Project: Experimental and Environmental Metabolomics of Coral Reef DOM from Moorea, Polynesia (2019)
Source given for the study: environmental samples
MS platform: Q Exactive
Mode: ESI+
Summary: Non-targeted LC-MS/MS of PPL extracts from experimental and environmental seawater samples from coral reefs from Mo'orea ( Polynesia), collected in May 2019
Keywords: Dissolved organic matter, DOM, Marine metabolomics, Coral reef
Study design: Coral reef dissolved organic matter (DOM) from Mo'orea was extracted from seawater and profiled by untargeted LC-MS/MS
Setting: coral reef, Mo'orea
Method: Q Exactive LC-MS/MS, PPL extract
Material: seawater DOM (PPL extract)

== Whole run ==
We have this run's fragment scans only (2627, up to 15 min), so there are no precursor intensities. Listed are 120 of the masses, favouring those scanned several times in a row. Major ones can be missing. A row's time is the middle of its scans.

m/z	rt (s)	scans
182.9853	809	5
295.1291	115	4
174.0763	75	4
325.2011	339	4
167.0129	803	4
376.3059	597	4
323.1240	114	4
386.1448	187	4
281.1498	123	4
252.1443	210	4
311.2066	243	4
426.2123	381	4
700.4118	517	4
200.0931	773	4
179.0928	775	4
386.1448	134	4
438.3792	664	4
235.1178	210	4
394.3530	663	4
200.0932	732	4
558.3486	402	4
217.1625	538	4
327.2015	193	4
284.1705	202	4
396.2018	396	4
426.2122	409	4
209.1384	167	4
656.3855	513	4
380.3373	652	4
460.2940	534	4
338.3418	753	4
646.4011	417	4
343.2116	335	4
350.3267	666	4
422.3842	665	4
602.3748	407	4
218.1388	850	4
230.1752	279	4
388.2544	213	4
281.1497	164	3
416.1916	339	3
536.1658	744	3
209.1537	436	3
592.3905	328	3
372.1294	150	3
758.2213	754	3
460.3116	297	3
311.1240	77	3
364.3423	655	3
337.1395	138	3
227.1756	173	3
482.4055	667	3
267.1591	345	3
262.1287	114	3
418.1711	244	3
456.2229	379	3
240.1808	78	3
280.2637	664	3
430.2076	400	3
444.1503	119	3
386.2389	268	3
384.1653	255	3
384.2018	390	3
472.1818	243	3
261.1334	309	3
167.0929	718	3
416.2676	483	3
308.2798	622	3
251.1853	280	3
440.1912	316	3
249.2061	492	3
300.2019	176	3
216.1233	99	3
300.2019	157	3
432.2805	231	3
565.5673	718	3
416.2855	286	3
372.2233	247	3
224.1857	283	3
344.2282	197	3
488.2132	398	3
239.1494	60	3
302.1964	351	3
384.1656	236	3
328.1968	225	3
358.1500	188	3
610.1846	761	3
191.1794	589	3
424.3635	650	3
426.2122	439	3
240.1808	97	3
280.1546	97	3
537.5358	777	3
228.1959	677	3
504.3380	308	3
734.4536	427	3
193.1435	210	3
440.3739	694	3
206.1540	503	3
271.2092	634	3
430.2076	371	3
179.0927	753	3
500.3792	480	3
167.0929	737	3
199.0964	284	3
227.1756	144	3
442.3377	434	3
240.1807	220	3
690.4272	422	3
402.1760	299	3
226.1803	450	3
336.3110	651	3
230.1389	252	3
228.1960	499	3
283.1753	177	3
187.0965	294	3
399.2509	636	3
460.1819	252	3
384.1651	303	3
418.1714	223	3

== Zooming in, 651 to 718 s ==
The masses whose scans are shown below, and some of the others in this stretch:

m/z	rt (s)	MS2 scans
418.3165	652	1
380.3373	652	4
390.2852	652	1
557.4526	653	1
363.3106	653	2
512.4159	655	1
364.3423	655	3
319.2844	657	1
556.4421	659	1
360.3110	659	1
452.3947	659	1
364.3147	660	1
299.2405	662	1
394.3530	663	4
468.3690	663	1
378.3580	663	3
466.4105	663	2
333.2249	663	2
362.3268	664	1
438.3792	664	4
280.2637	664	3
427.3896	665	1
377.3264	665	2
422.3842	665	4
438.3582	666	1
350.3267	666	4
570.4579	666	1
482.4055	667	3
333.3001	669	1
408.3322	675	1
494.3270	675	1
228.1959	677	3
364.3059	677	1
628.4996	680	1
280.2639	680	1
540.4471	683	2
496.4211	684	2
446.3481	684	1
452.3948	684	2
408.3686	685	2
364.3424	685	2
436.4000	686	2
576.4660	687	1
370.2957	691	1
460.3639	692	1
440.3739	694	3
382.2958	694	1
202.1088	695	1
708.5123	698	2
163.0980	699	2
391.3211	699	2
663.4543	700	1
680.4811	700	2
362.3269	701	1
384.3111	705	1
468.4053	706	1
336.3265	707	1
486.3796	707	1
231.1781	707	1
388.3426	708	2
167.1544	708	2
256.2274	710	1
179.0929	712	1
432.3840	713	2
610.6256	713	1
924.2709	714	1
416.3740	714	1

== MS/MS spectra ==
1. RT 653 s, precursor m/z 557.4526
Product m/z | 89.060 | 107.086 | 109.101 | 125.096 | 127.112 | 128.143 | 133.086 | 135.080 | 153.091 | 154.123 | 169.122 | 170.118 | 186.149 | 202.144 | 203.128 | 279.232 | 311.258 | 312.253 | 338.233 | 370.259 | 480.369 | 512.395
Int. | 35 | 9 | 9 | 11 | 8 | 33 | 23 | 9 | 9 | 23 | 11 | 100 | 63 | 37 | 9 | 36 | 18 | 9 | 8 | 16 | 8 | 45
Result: Composition C31H61N2O6+; not identified further. (p = 0.98).
Peak formulas, by exact mass:
107.086 = C8H11+
109.101 = C8H13+
125.096 = C8H13O+
127.112 = C8H15O+
128.143 = C8H18N+
135.080 = C9H11O+
153.091 = C9H13O2+
154.123 = C9H16NO+
169.122 = C10H17O2+
170.118 = C9H16NO2+
186.149 = C10H20NO2+
202.144 = C10H20NO3+
203.128 = C10H19O4+
279.232 = C18H31O2+
311.258 = C19H35O3+
312.253 = C18H34NO3+
370.259 = C20H36NO5+
480.369 = C28H50NO5+
512.395 = C29H54NO6+ (C2H7N lost)

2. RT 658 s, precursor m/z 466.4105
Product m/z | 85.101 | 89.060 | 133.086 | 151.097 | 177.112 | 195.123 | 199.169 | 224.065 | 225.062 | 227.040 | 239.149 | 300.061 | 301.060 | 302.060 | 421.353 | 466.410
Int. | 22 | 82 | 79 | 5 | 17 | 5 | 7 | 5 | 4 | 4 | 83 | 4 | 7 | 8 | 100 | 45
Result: [M+NH4]+ of C25H52O6; a weak lead is CCCCCCCCCCCCCCCOCCOCCOCCOCCOCCO or something close to it. (p = 0.52). Likely class: Organooxygen compounds.
Structure candidates for C25H52O6 [M+NH4]+, most likely first:
CCCCCCCCCCCCCCCOCCOCCOCCOCCOCCO: 27%
other: 73%
Peak formulas, by exact mass:
85.101 = C6H13+
151.097 = C6H15O4+
195.123 = C8H19O5+
199.169 = C12H23O2+
239.149 = C10H23O6+
421.353 = C23H49O6+ (C2H7N lost)
466.410 = C25H56NO6+ (precursor)

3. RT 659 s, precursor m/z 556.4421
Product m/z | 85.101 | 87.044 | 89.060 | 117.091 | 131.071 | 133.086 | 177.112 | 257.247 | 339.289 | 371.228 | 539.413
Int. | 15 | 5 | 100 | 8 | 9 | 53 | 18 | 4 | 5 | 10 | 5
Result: [M+NH4]+ of C28H58O9; a weak lead is Octaethylene glycol monododecyl ether, CCCCCCCCCCCCOCCOCCOCCOCCOCCOCCOCCOCCO or something close to it. (p = 0.56). Likely class: Organooxygen compounds.
Peak formulas, by exact mass:
85.101 = C6H13+
87.044 = C4H7O2+
89.060 = C4H9O2+
117.091 = C6H13O2+
131.071 = C6H11O3+
133.086 = C6H13O3+
177.112 = C8H17O4+
257.247 = C16H33O2+
371.228 = C16H35O9+

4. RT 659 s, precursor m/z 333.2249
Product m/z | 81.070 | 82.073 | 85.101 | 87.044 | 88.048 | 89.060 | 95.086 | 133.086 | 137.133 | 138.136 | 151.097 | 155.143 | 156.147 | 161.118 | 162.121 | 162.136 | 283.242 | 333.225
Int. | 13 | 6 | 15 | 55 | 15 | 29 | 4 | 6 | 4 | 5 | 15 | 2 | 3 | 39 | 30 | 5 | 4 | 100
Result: By mass alone: 151.097 C6H15O4+, 137.133 C10H17+, 133.086 C6H13O3+, 95.086 C7H11+, 89.060 C4H9O2+, 87.044 C4H7O2+, 85.101 C6H13+, 81.070 C6H9+.

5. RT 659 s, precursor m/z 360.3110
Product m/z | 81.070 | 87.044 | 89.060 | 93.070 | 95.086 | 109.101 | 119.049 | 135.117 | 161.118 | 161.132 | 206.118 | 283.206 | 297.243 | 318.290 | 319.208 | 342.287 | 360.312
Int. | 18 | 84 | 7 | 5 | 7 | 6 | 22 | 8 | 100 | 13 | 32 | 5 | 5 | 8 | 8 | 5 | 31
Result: Tentative composition C20H42NO4+. This ion alone may not settle the call. (p = 0.83).
Peak formulas, by exact mass:
81.070 = C6H9+
87.044 = C4H7O2+
93.070 = C7H9+
95.086 = C7H11+
109.101 = C8H13+
119.049 = C8H7O+
135.117 = C10H15+
161.118 = C8H17O3+
161.132 = C12H17+
297.243 = C18H33O3+
360.312 = C20H42NO4+ (precursor)

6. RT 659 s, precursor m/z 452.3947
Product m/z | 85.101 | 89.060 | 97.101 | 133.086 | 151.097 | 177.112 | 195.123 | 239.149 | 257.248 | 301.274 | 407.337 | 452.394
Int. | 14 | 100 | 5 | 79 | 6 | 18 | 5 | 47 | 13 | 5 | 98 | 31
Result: [M+NH4]+ of C24H50O6; a weak lead is CCCCCCCCCCCCCCOCCOCCOCCOCCOCCO or something close to it. (p = 0.70).
Peak formulas, by exact mass:
85.101 = C6H13+
97.101 = C7H13+
151.097 = C6H15O4+
195.123 = C8H19O5+
239.149 = C10H23O6+
407.337 = C22H47O6+ (C2H7N lost)
452.394 = C24H54NO6+ (precursor)

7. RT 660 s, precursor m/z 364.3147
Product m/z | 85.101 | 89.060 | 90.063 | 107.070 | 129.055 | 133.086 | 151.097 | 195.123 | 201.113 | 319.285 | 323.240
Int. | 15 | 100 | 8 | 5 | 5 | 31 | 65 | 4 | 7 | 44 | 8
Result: Tentative composition C20H43O5+. What was isolated is the M+1 isotope of that ion. (p = 0.69)

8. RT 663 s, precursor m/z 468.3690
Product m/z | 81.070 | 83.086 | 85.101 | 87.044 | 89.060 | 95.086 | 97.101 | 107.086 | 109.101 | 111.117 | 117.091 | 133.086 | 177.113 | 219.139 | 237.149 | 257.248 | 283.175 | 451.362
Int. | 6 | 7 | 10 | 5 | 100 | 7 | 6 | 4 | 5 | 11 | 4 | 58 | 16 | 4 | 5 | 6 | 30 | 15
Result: Likely formula C27H46O5 ([M+NH4]+, ion C27H50NO5+). (p = 0.83).
Peak formulas, by exact mass:
81.070 = C6H9+
83.086 = C6H11+
85.101 = C6H13+
87.044 = C4H7O2+
95.086 = C7H11+
97.101 = C7H13+
107.086 = C8H11+
109.101 = C8H13+
111.117 = C8H15+
117.091 = C6H13O2+
219.139 = C14H19O2+
237.149 = C14H21O3+
257.248 = C16H33O2+

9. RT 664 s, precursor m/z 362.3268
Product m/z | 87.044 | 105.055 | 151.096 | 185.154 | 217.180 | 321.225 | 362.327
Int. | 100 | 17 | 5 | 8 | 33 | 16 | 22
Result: Likely formula C20H40O4 ([M+NH4]+, ion C20H44NO4+). (p = 0.89).
Peak formulas, by exact mass:
87.044 = C4H7O2+
105.055 = C4H9O3+
151.096 = C6H15O4+
185.154 = C11H21O2+
217.180 = C12H25O3+
362.327 = C20H44NO4+ (precursor)

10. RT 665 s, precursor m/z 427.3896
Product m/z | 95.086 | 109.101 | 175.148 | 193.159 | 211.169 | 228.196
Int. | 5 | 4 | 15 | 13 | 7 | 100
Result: Tentative composition C25H51N2O3+. This ion alone may not settle the call. (p = 0.84).
Peak formulas, by exact mass:
95.086 = C7H11+
109.101 = C8H13+
175.148 = C13H19+
193.159 = C13H21O+
211.169 = C13H23O2+
228.196 = C13H26NO2+

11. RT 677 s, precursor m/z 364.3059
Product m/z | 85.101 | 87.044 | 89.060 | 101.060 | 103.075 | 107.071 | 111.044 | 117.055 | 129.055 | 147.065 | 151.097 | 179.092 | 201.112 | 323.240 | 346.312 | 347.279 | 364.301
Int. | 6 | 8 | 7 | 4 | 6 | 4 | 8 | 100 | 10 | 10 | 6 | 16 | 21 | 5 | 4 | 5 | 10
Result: Likely formula C19H38O5 ([M+NH4]+, ion C19H42NO5+). (p = 0.94).
Structure candidates for C19H38O5 [M+NH4]+, most likely first:
methyl 2-[2-(2-dodecoxyethoxy)ethoxy]acetate, CCCCCCCCCCCCOCCOCCOCC(=O)OC: 29%
dodecyl 2-[2-(2-methoxyethoxy)ethoxy]acetate, CCCCCCCCCCCCOC(=O)COCCOCCOC: 9%
other: 62%
Peak formulas, by exact mass:
85.101 = C6H13+
87.044 = C4H7O2+
101.060 = C5H9O2+
103.075 = C5H11O2+
107.071 = C4H11O3+
111.044 = C6H7O2+
117.055 = C5H9O3+
129.055 = C6H9O3+
147.065 = C6H11O4+
151.097 = C6H15O4+
179.092 = C7H15O5+
347.279 = C19H39O5+ (NH3 lost)

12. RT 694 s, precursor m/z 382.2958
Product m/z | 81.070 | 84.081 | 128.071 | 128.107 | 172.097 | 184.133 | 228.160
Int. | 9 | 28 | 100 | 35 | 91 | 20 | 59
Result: Tentative composition C22H40NO4+. (p = 0.85).
Peak formulas, by exact mass:
81.070 = C6H9+
84.081 = C5H10N+
128.071 = C6H10NO2+
128.107 = C7H14NO+
172.097 = C8H14NO3+
184.133 = C10H18NO2+
228.160 = C12H22NO3+

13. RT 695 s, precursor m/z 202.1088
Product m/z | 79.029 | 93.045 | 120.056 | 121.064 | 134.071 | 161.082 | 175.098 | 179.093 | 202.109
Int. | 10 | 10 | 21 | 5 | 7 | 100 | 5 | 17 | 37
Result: Composition C10H12N5+; not identified further. (p = 0.99).
Peak formulas, by exact mass:
79.029 = C4H3N2+
93.045 = C5H5N2+
120.056 = C6H6N3+ (C4H6N2 lost)
134.071 = C7H8N3+ (C3H4N2 lost)
161.082 = C8H9N4+ (C2H3N lost)
175.098 = C9H11N4+ (HCN lost)
202.109 = C10H12N5+ (precursor)

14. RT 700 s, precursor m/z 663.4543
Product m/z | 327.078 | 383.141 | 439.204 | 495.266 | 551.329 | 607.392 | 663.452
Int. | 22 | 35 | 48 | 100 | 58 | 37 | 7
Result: Neutral formula C42H63O4P ([M+H]+); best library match Tris(2,4-di-tert-butylphenyl)phosphate, SMILES CC(C)(C)c1ccc(OP(=O)(Oc2ccc(C(C)(C)C)cc2C(C)(C)C)Oc2ccc(C(C)(C)C)cc2C(C)(C)C)c(C(C)(C)C)c1. Isomers are not excluded.
Peak formulas, by exact mass:
383.141 = C22H24O4P+
439.204 = C26H32O4P+
495.266 = C30H40O4P+
551.329 = C34H48O4P+
607.392 = C38H56O4P+ (C4H8 lost)
663.452 = C42H64O4P+ (precursor)

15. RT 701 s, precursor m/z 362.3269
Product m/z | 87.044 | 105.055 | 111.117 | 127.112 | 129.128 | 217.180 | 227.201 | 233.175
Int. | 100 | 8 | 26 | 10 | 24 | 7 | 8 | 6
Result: Likely formula C20H40O4 ([M+NH4]+, ion C20H44NO4+). (p = 0.94).
Peak formulas, by exact mass:
87.044 = C4H7O2+
105.055 = C4H9O3+
111.117 = C8H15+
127.112 = C8H15O+
129.128 = C8H17O+
217.180 = C12H25O3+
233.175 = C12H25O4+

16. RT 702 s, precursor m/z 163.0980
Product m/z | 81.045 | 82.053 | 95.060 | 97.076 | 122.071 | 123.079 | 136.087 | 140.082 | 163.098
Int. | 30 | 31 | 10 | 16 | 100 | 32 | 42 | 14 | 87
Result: Composition C8H11N4+; not identified further. (p = 1.00).
Peak formulas, by exact mass:
81.045 = C4H5N2+ (C4H6N2 lost)
95.060 = C5H7N2+ (C3H4N2 lost)
97.076 = C5H9N2+ (C3H2N2 lost)
122.071 = C6H8N3+ (C2H3N lost)
123.079 = C6H9N3+•
136.087 = C7H10N3+ (HCN lost)
163.098 = C8H11N4+ (precursor)

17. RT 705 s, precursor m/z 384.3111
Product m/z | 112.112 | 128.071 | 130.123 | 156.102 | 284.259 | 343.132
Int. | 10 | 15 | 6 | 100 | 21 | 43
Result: Composition C22H42NO4+; not identified further. (p = 1.00).
Peak formulas, by exact mass:
112.112 = C7H14N+
128.071 = C6H10NO2+
130.123 = C7H16NO+
156.102 = C8H14NO2+
284.259 = C17H34NO2+

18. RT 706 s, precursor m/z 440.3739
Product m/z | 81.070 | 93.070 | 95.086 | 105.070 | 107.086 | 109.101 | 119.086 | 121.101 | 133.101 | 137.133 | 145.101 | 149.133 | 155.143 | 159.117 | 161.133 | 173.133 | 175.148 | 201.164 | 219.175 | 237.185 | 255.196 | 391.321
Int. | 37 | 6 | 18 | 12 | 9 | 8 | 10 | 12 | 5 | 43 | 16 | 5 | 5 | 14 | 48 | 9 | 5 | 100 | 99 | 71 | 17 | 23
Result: Composition C26H50NO4+; not identified further. (p = 0.91).
Peak formulas, by exact mass:
81.070 = C6H9+
93.070 = C7H9+
95.086 = C7H11+
105.070 = C8H9+
107.086 = C8H11+
109.101 = C8H13+
119.086 = C9H11+
121.101 = C9H13+
133.101 = C10H13+
137.133 = C10H17+
145.101 = C11H13+
149.133 = C11H17+
155.143 = C10H19O+
159.117 = C12H15+
161.133 = C12H17+
173.133 = C13H17+
175.148 = C13H19+
201.164 = C15H21+
219.175 = C15H23O+
237.185 = C15H25O2+
255.196 = C15H27O3+
391.321 = C25H43O3+

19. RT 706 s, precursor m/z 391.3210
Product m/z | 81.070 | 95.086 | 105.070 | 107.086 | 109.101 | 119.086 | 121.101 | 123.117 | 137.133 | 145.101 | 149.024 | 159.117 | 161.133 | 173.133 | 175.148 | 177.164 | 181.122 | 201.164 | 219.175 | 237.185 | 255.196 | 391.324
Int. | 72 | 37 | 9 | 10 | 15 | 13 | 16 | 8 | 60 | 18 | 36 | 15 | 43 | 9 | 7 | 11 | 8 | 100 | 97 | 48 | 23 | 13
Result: Composition C25H43O3+; not identified further. (p = 0.97).
Peak formulas, by exact mass:
81.070 = C6H9+
95.086 = C7H11+
105.070 = C8H9+
107.086 = C8H11+
109.101 = C8H13+
119.086 = C9H11+
121.101 = C9H13+
123.117 = C9H15+
137.133 = C10H17+
145.101 = C11H13+
159.117 = C12H15+
161.133 = C12H17+
173.133 = C13H17+
175.148 = C13H19+
177.164 = C13H21+
181.122 = C11H17O2+
201.164 = C15H21+
219.175 = C15H23O+
237.185 = C15H25O2+
255.196 = C15H27O3+
391.324 = C25H43O3+ (precursor)

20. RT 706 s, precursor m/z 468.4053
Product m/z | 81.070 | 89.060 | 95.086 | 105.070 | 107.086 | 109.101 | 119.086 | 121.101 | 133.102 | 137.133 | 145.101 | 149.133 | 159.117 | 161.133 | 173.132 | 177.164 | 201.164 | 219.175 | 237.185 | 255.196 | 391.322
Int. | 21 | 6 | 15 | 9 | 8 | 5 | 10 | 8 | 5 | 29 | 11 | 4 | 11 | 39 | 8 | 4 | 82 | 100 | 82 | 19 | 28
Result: Tentative composition C28H54NO4+. (p = 0.88).
Peak formulas, by exact mass:
81.070 = C6H9+
95.086 = C7H11+
105.070 = C8H9+
107.086 = C8H11+
109.101 = C8H13+
119.086 = C9H11+
121.101 = C9H13+
133.102 = C10H13+
137.133 = C10H17+
145.101 = C11H13+
149.133 = C11H17+
159.117 = C12H15+
161.133 = C12H17+
173.132 = C13H17+
177.164 = C13H21+
201.164 = C15H21+
219.175 = C15H23O+
237.185 = C15H25O2+
255.196 = C15H27O3+
391.322 = C25H43O3+

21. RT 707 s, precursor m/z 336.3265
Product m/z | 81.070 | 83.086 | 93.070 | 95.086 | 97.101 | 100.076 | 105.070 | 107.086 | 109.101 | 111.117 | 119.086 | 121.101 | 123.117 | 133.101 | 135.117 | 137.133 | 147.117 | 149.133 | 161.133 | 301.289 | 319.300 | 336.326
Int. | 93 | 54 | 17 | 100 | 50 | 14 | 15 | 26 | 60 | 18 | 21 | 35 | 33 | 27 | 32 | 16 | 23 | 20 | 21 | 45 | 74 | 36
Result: Likely formula C22H41NO ([M+H]+, ion C22H42NO+). (p = 0.95).
Peak formulas, by exact mass:
81.070 = C6H9+
83.086 = C6H11+
93.070 = C7H9+
95.086 = C7H11+
97.101 = C7H13+
100.076 = C5H10NO+
105.070 = C8H9+
107.086 = C8H11+
109.101 = C8H13+
111.117 = C8H15+
119.086 = C9H11+
121.101 = C9H13+
123.117 = C9H15+
133.101 = C10H13+
135.117 = C10H15+
137.133 = C10H17+
147.117 = C11H15+
149.133 = C11H17+
161.133 = C12H17+
301.289 = C22H37+ (H2O + NH3 lost)
319.300 = C22H39O+ (NH3 lost)
336.326 = C22H42NO+ (precursor)

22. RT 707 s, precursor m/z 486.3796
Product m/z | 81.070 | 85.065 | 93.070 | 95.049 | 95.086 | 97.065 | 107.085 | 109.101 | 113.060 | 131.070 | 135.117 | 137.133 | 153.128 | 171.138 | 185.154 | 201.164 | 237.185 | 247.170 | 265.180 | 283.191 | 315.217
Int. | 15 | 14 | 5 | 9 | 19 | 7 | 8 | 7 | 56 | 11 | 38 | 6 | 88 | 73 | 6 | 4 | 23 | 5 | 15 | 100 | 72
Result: Composition C27H52NO6+; not identified further. (p = 0.91).
Peak formulas, by exact mass:
81.070 = C6H9+
85.065 = C5H9O+
93.070 = C7H9+
95.049 = C6H7O+
95.086 = C7H11+
97.065 = C6H9O+
107.085 = C8H11+
109.101 = C8H13+
113.060 = C6H9O2+
131.070 = C6H11O3+
135.117 = C10H15+
137.133 = C10H17+
153.128 = C10H17O+
171.138 = C10H19O2+
185.154 = C11H21O2+
201.164 = C15H21+
237.185 = C15H25O2+
247.170 = C16H23O2+
265.180 = C16H25O3+
283.191 = C16H27O4+
315.217 = C17H31O5+

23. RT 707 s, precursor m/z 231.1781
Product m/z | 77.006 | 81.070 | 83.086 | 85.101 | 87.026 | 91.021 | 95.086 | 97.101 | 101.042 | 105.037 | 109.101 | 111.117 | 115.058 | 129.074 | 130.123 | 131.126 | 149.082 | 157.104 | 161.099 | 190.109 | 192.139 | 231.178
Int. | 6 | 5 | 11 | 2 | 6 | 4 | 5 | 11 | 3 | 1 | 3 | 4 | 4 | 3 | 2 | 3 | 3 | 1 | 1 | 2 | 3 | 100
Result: Likely formula C13H26OS ([M+H]+, ion C13H27OS+). (p = 0.95).
Peak formulas, by exact mass:
77.006 = C2H5OS+
81.070 = C6H9+
83.086 = C6H11+
85.101 = C6H13+
87.026 = C4H7S+
91.021 = C3H7OS+
95.086 = C7H11+
97.101 = C7H13+
101.042 = C5H9S+
105.037 = C4H9OS+
109.101 = C8H13+
111.117 = C8H15+
115.058 = C6H11S+
129.074 = C7H13S+
161.099 = C8H17OS+ (C5H10 lost)
231.178 = C13H27OS+ (precursor)

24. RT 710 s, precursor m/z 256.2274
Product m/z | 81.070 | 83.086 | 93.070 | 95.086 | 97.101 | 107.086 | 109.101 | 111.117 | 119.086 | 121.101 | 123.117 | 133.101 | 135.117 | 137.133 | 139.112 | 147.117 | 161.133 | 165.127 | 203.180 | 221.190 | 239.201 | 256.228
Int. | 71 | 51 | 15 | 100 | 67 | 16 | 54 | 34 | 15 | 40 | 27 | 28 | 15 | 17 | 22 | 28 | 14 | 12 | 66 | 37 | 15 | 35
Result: Composition C15H30NO2+; not identified further. (p = 0.99).
Peak formulas, by exact mass:
81.070 = C6H9+
83.086 = C6H11+
93.070 = C7H9+
95.086 = C7H11+
97.101 = C7H13+
107.086 = C8H11+
109.101 = C8H13+
111.117 = C8H15+
119.086 = C9H11+
121.101 = C9H13+
123.117 = C9H15+
133.101 = C10H13+
135.117 = C10H15+
137.133 = C10H17+
139.112 = C9H15O+
161.133 = C12H17+
203.180 = C15H23+ (2 H2O + NH3 lost)
221.190 = C15H25O+ (H2O + NH3 lost)
239.201 = C15H27O2+ (NH3 lost)
256.228 = C15H30NO2+ (precursor)

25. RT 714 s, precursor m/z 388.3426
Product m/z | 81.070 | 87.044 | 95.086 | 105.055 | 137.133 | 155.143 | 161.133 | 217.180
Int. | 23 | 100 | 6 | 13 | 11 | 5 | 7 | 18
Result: Composition C22H46NO4+; not identified further. (p = 0.95).
Peak formulas, by exact mass:
81.070 = C6H9+
87.044 = C4H7O2+
95.086 = C7H11+
105.055 = C4H9O3+
137.133 = C10H17+
155.143 = C10H19O+
161.133 = C12H17+
217.180 = C12H25O3+

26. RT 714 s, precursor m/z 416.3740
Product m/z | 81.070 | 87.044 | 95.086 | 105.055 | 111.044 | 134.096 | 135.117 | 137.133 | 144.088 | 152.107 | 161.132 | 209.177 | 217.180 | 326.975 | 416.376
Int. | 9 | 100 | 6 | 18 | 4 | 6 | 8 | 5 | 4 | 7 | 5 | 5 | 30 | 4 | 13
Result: Tentative composition C24H50NO4+. (p = 0.82).
Peak formulas, by exact mass:
81.070 = C6H9+
87.044 = C4H7O2+
95.086 = C7H11+
105.055 = C4H9O3+
111.044 = C6H7O2+
134.096 = C9H12N+
135.117 = C10H15+
137.133 = C10H17+
152.107 = C9H14NO+
161.132 = C12H17+
217.180 = C12H25O3+
416.376 = C24H50NO4+ (precursor)

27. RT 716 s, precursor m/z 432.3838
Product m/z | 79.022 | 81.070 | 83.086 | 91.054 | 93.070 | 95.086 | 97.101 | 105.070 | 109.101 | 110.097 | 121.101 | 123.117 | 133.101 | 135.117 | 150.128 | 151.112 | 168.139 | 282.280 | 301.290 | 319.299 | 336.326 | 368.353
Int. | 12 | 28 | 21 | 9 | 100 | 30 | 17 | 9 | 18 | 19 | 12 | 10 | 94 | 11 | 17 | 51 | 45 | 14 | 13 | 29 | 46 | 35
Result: Tentative composition C28H50NO2+. (p = 0.88).
Peak formulas, by exact mass:
81.070 = C6H9+
83.086 = C6H11+
91.054 = C7H7+
93.070 = C7H9+
95.086 = C7H11+
97.101 = C7H13+
105.070 = C8H9+
109.101 = C8H13+
110.097 = C7H12N+
121.101 = C9H13+
123.117 = C9H15+
133.101 = C10H13+
135.117 = C10H15+
150.128 = C10H16N+
151.112 = C10H15O+
168.139 = C10H18NO+
282.280 = C18H36NO+
301.290 = C22H37+
319.299 = C22H39O+
336.326 = C22H42NO+ (C6H8O lost)
368.353 = C23H46NO2+ (C5H4 lost)

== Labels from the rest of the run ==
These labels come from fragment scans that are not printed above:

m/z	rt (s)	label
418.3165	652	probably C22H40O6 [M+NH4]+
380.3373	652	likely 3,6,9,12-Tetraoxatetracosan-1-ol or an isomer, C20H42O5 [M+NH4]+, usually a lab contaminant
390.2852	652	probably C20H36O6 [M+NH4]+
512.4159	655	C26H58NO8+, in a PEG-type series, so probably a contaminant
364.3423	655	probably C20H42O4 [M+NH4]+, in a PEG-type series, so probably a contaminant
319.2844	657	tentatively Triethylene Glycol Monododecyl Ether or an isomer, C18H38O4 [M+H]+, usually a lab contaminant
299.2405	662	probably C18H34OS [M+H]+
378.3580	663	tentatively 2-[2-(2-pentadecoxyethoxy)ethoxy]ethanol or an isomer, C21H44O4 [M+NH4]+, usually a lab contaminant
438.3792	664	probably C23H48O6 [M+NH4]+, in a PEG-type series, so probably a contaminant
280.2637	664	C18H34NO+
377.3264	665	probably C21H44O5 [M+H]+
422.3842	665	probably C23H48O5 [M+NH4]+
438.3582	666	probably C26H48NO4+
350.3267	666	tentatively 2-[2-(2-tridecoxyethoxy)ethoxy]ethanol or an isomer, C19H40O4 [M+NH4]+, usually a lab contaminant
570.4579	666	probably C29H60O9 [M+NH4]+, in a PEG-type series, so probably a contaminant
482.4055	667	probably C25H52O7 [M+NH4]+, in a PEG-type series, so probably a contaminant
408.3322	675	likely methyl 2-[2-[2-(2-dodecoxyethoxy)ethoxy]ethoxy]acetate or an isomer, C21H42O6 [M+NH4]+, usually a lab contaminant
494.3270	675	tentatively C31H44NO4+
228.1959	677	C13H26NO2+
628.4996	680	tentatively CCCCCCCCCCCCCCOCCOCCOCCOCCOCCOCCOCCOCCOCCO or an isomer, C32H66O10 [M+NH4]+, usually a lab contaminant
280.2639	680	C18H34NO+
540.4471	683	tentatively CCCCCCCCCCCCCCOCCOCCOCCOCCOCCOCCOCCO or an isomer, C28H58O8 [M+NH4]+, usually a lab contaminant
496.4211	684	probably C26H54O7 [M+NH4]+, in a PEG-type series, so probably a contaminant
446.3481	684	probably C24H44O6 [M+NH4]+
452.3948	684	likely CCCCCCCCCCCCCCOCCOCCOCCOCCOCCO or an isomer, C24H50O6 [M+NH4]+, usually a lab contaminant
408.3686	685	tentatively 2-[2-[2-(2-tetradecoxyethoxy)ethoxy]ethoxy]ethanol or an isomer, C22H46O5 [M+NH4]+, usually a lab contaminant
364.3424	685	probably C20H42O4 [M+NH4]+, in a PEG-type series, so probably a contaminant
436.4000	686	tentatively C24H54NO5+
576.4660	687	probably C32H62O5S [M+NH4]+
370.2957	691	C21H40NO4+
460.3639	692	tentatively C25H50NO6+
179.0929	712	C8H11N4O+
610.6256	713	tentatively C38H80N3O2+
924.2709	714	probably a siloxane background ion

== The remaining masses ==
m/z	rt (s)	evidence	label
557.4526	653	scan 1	C31H61N2O6+
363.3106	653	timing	probably [M+H]+ of the molecule that gives 380.3373 (likely 3,6,9,12-Tetraoxatetracosan-1-ol or an isomer), usually a lab contaminant
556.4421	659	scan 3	tentatively Octaethylene glycol monododecyl ether or an isomer, C28H58O9 [M+NH4]+, usually a lab contaminant
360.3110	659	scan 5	tentatively C20H42NO4+
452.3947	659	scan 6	tentatively CCCCCCCCCCCCCCOCCOCCOCCOCCOCCO or an isomer, C24H50O6 [M+NH4]+, usually a lab contaminant
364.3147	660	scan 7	perhaps an isotope peak of C20H43O5+
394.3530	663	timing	probably [M+NH4]+ of the molecule that gives 377.3264 (C21H44O5)
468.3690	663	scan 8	probably C27H46O5 [M+NH4]+
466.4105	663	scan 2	tentatively CCCCCCCCCCCCCCCOCCOCCOCCOCCOCCO or an isomer, C25H52O6 [M+NH4]+, usually a lab contaminant
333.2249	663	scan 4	unassigned
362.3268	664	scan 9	probably C20H40O4 [M+NH4]+
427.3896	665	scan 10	tentatively C25H51N2O3+
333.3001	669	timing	probably [M+H]+ of the molecule that gives 350.3267 (tentatively 2-[2-(2-tridecoxyethoxy)ethoxy]ethanol or an isomer), usually a lab contaminant
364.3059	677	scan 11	probably C19H38O5 [M+NH4]+
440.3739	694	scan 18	C26H50NO4+
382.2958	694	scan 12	tentatively C22H40NO4+
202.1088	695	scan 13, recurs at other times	C10H12N5+ (perhaps background, or a peak's tail)
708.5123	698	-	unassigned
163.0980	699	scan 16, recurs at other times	C8H11N4+ (perhaps background, or a peak's tail)
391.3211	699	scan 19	C25H43O3+
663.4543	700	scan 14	putatively Tris(2,4-di-tert-butylphenyl)phosphate, C42H63O4P [M+H]+, usually a lab contaminant
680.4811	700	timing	probably [M+NH4]+ of the molecule that gives 663.4543 (putatively Tris(2,4-di-tert-butylphenyl)phosphate), usually a lab contaminant
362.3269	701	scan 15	probably C20H40O4 [M+NH4]+
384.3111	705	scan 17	C22H42NO4+
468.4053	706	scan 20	tentatively C28H54NO4+
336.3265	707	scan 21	probably C22H41NO [M+H]+
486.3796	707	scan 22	C27H52NO6+
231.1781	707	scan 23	probably C13H26OS [M+H]+
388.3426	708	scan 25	C22H46NO4+
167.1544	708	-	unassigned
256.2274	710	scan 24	C15H30NO2+
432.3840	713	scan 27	tentatively C28H50NO2+
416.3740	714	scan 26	tentatively C24H50NO4+

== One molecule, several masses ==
- At 652 s, 2 masses probably come from one molecule, likely 3,6,9,12-Tetraoxatetracosan-1-ol or an isomer (C20H42O5), usually a lab contaminant: 380.3373 [M+NH4]+ and 363.3106 [M+H]+.
- At 665 s, 2 masses probably come from one molecule, C21H44O5: 377.3264 [M+H]+ and 394.3530 [M+NH4]+.
- At 666 s, 2 masses probably come from one molecule, tentatively 2-[2-(2-tridecoxyethoxy)ethoxy]ethanol or an isomer (C19H40O4), usually a lab contaminant: 350.3267 [M+NH4]+ and 333.3001 [M+H]+.
- At 700 s, 2 masses probably come from one molecule, putatively Tris(2,4-di-tert-butylphenyl)phosphate (C42H63O4P), usually a lab contaminant: 663.4543 [M+H]+ and 680.4811 [M+NH4]+.